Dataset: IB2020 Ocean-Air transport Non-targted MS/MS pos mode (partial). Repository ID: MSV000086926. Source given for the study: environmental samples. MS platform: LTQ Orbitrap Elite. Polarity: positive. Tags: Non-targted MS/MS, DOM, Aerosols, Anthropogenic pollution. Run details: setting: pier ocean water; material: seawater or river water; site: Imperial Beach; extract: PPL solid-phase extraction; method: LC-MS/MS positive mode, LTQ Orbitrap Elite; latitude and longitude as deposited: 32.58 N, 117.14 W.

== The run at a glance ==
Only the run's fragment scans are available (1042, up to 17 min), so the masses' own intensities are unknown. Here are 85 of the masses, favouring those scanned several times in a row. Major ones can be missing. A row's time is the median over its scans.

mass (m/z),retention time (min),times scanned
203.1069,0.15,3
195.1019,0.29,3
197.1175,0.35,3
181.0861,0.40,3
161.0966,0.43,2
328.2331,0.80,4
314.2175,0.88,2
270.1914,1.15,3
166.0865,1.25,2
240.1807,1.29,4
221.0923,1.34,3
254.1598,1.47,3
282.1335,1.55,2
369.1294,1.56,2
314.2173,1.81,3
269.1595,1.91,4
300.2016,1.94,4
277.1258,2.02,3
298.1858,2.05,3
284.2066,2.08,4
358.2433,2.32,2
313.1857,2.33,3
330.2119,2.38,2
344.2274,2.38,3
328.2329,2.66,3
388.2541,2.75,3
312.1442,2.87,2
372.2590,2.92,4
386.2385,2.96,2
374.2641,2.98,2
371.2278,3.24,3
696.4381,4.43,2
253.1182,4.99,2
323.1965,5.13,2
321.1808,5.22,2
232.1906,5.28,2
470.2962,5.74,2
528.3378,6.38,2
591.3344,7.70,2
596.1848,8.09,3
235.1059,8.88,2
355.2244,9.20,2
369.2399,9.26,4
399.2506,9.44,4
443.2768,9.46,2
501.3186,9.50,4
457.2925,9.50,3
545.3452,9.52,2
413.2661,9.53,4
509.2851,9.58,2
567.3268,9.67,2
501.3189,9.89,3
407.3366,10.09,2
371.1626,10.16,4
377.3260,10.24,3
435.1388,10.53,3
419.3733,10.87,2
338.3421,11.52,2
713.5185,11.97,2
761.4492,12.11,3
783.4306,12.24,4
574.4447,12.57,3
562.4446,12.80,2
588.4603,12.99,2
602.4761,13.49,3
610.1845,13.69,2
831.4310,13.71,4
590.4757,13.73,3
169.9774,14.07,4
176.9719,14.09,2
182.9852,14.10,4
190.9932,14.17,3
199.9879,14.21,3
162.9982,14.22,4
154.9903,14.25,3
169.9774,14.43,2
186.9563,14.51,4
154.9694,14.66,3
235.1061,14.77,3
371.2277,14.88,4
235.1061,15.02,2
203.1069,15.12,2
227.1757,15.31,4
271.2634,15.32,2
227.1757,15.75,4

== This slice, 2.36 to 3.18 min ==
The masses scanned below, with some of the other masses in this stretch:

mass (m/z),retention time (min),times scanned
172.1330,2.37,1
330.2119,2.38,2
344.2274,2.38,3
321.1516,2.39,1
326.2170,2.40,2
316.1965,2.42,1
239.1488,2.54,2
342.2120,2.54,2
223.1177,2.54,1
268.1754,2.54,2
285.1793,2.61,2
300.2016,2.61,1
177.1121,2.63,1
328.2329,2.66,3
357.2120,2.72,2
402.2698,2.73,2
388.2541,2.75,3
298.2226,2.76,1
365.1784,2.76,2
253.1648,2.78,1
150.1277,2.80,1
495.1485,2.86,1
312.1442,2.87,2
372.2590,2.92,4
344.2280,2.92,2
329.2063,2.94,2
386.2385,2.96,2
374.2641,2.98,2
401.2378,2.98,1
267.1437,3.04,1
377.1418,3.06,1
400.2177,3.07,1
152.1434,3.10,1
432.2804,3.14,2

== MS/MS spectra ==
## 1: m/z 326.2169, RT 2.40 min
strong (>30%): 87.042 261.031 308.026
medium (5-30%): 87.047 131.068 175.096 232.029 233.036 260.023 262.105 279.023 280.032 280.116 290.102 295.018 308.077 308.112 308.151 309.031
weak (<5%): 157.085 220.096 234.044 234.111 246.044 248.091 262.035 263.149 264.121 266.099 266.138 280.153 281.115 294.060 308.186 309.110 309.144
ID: Likely formula C14H28O7 ([M+NH4]+, ion C14H32NO7+).

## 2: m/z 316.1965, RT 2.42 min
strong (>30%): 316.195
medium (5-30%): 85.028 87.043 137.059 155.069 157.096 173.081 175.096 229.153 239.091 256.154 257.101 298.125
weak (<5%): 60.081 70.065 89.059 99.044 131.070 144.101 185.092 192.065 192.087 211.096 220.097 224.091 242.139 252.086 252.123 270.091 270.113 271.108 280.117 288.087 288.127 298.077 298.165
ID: Best ion formula, uncertain: C12H30NO8+. This ion alone may not settle the call.

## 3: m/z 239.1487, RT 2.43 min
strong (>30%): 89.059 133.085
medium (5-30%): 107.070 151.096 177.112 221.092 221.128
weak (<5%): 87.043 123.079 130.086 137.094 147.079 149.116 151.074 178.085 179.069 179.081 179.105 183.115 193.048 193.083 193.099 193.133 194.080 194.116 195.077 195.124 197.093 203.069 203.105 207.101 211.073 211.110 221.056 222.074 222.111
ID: Likely pentaethylene glycol, OCCOCCOCCOCCOCCO (C10H22O6, [M+H]+). Estimated probability 0.83. Class: Organooxygen compounds. This scan alone may not settle the call.
Chance of each structure for C10H22O6 [M+H]+: pentaethylene glycol, OCCOCCOCCOCCOCCO, p=0.83; something else, p=0.17
Peaks: 177.112 = C8H17O4+ from *CCOCCOCCOCCO; 151.096 = C6H15O4+ from *OCCOCCOCCO; 133.085 = C6H13O3+ from *CCOCCOCCO; 107.070 = C4H11O3+ from *OCCOCCO; 89.059 = C4H9O2+ from *CCOCCO

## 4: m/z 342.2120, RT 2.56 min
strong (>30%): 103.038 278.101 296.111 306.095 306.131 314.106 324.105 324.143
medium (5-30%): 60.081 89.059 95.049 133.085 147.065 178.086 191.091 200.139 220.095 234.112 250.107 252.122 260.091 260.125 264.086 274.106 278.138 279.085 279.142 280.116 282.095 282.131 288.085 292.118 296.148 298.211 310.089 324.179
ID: Ion formula C14H32NO8+; adduct and structure open. This scan alone may not settle the call. Some main peaks are unassigned, so the spectrum may be mixed.

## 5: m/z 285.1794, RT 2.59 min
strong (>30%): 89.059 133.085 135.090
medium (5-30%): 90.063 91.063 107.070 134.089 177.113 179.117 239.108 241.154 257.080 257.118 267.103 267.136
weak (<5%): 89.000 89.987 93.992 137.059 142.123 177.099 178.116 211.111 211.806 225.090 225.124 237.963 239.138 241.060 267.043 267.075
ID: By mass alone: 133.085 C6H13O3+, 107.070 C4H11O3+, 89.059 C4H9O2+.

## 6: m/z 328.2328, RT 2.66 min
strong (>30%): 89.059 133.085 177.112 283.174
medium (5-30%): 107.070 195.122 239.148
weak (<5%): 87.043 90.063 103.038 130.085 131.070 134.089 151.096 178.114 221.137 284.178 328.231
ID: Likely formula C14H30O7 ([M+NH4]+, ion C14H34NO7+). Estimated probability 0.90. Class: Organooxygen compounds.
Chance of each structure for C14H30O7 [M+NH4]+: CCOCCOCCOCCOCCOCCOCCO, p=0.61; something else, p=0.39
Peaks: 328.231 = precursor; 283.174 = C12H27O7+ (loss of C2H7N); 239.148 = C10H23O6+ (loss of C4H11NO); 195.122 = C8H19O5+; 177.112 = C8H17O4+; 151.096 = C6H15O4+; 133.085 = C6H13O3+; 107.070 = C4H11O3+; 103.038 = C4H7O3+; 89.059 = C4H9O2+

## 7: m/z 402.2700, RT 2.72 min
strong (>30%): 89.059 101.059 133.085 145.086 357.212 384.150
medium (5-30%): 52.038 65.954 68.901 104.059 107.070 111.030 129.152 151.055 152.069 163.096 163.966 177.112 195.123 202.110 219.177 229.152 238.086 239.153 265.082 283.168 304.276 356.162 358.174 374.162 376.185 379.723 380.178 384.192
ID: Best ion formula, uncertain: C17H40NO9+.

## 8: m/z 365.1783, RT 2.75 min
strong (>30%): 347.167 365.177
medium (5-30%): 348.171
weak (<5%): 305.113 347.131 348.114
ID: Losses from the precursor: H2O to 347.167. Tentative formulas, best first: C20H29O4S+, score 0.85. If right, neutral C20H28O4S, [M+H]+.

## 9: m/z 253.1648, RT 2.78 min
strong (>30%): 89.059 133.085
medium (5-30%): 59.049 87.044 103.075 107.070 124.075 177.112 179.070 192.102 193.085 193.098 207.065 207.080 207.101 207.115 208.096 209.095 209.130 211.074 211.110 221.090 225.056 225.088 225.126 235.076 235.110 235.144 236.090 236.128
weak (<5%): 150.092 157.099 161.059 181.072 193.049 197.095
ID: Likely formula C11H24O6 ([M+H]+, ion C11H25O6+).

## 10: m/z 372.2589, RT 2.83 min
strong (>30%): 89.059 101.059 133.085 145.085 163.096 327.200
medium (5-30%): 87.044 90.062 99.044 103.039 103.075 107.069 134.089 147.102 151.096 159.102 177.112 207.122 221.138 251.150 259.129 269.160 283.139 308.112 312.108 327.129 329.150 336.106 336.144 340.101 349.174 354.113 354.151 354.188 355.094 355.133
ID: Likely formula C16H34O8 ([M+NH4]+, ion C16H38NO8+). Estimated probability 0.85.
Peaks: 327.200 = C14H31O8+ (loss of C2H7N); 177.112 = C8H17O4+; 163.096 = C7H15O4+; 159.102 = C8H15O3+; 151.096 = C6H15O4+; 147.102 = C7H15O3+; 145.085 = C7H13O3+; 133.085 = C6H13O3+; 107.069 = C4H11O3+; 103.075 = C5H11O2+; 103.039 = C4H7O3+; 101.059 = C5H9O2+; 99.044 = C5H7O2+; 89.059 = C4H9O2+; 87.044 = C4H7O2+

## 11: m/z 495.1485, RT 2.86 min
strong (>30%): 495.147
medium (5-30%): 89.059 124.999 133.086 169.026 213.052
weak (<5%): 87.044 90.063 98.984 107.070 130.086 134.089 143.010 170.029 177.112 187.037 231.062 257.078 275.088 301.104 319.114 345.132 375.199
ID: By mass alone: 133.086 C6H13O3+, 107.070 C4H11O3+, 89.059 C4H9O2+, 87.044 C4H7O2+. Tentative formulas, best first: C17H28N4O11P+, score 0.21.

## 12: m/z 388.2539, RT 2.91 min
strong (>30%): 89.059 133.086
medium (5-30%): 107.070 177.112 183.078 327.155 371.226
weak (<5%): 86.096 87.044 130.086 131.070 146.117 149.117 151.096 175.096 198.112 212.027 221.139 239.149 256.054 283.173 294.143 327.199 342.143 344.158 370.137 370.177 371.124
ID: Likely Octaethylene glycol, OCCOCCOCCOCCOCCOCCOCCOCCO (C16H34O9, [M+NH4]+). Estimated probability 0.89. Class: Organooxygen compounds.
Chance of each structure for C16H34O9 [M+NH4]+: Octaethylene glycol, OCCOCCOCCOCCOCCOCCOCCOCCO, p=0.89; something else, p=0.11
Peaks: 371.226 = C16H35O9+ (loss of NH3); 327.199 = C14H31O8+ from *OCCOCCOCCOCCOCCOCCOCCO; 177.112 = C8H17O4+ from *CCOCCOCCOCCO; 133.086 = C6H13O3+ from *CCOCCOCCO; 107.070 = C4H11O3+ from *OCCOCCO; 89.059 = C4H9O2+ from *CCOCCO

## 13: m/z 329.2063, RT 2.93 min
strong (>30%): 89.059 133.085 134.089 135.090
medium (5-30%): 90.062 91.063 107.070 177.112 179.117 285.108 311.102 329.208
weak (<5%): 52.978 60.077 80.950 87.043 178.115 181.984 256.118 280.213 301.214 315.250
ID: Best ion formula, uncertain: C16H29N2O5+. This scan alone may not settle the call. Estimated probability 0.74.
Peaks: 329.208 = precursor; 179.117 = C10H15N2O+; 177.112 = C8H17O4+; 133.085 = C6H13O3+; 107.070 = C4H11O3+; 89.059 = C4H9O2+

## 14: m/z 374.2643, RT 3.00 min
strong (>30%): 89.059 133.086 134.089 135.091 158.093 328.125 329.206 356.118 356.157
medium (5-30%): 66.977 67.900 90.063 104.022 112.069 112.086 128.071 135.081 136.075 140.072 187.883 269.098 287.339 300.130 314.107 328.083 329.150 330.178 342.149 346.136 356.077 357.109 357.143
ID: Losses from the precursor: C2H7N to 329.206. By mass alone: 136.075 C8H10NO+, 135.091 C8H11N2+, 133.086 C6H13O3+, 112.086 C5H10N3+, 89.059 C4H9O2+.

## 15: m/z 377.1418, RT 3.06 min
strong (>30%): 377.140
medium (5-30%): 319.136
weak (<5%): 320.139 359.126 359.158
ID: Best ion formula, uncertain: C14H26NaO10+. Estimated probability 0.89.
Peaks: 377.140 = precursor; 319.136 = C12H24NaO8+ (loss of C2H2O2)

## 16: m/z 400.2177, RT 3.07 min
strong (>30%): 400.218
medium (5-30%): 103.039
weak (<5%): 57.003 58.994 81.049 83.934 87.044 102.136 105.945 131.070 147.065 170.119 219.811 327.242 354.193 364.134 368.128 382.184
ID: Best ion formula, uncertain: C16H34NO10+. This scan alone may not settle the call.

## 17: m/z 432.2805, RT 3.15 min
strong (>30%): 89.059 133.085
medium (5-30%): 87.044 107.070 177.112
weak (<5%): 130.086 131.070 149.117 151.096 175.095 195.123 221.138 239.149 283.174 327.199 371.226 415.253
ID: Likely Nonaethylene glycol, OCCOCCOCCOCCOCCOCCOCCOCCOCCO (C18H38O10, [M+NH4]+). Estimated probability 0.88. Class: Organooxygen compounds.
Chance of each structure for C18H38O10 [M+NH4]+: Nonaethylene glycol, OCCOCCOCCOCCOCCOCCOCCOCCOCCO, p=0.88; something else, p=0.12
Peaks: 177.112 = C8H17O4+ from *CCOCCOCCOCCO; 133.085 = C6H13O3+ from *CCOCCOCCO; 107.070 = C4H11O3+ from *OCCOCCO; 89.059 = C4H9O2+ from *CCOCCO; 87.044 = C4H7O2+

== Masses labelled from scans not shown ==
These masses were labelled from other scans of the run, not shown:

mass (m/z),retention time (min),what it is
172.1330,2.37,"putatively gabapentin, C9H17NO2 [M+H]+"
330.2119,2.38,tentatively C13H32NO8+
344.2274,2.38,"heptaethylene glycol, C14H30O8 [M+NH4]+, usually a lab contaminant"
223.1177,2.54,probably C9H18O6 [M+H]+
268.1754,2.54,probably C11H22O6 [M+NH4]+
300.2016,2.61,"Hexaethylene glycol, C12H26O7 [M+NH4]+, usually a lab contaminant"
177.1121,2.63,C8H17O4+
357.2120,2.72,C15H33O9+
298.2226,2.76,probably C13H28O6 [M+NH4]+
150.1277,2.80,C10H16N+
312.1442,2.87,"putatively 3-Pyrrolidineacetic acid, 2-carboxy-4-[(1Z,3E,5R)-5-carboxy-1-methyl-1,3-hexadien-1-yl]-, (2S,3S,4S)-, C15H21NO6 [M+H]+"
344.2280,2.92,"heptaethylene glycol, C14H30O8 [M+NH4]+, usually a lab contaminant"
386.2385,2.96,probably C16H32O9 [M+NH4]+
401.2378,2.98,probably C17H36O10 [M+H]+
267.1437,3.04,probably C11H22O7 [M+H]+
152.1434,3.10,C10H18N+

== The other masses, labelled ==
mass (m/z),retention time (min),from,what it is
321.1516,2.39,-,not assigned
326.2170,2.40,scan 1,probably C14H28O7 [M+NH4]+
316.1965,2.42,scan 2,tentatively C12H30NO8+
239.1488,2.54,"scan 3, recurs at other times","likely pentaethylene glycol, C10H22O6 [M+H]+, usually a lab contaminant (perhaps background, or a peak's tail)"
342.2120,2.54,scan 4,probably C14H32NO8+ (the spectrum may be mixed)
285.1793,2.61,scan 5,not assigned
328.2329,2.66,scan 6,"probably C14H30O7 [M+NH4]+, in a PEG-type series, so probably a contaminant"
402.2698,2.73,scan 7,tentatively C17H40NO9+
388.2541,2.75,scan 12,"likely Octaethylene glycol, C16H34O9 [M+NH4]+, usually a lab contaminant"
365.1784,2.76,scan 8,not assigned
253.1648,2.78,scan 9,probably C11H24O6 [M+H]+
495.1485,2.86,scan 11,not assigned
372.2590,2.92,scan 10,"probably C16H34O8 [M+NH4]+, in a PEG-type series, so probably a contaminant"
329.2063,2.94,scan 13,tentatively C16H29N2O5+
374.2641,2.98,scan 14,not assigned
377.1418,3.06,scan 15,tentatively C14H26NaO10+
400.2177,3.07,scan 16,tentatively C16H34NO10+
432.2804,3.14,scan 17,"likely Nonaethylene glycol, C18H38O10 [M+NH4]+, usually a lab contaminant"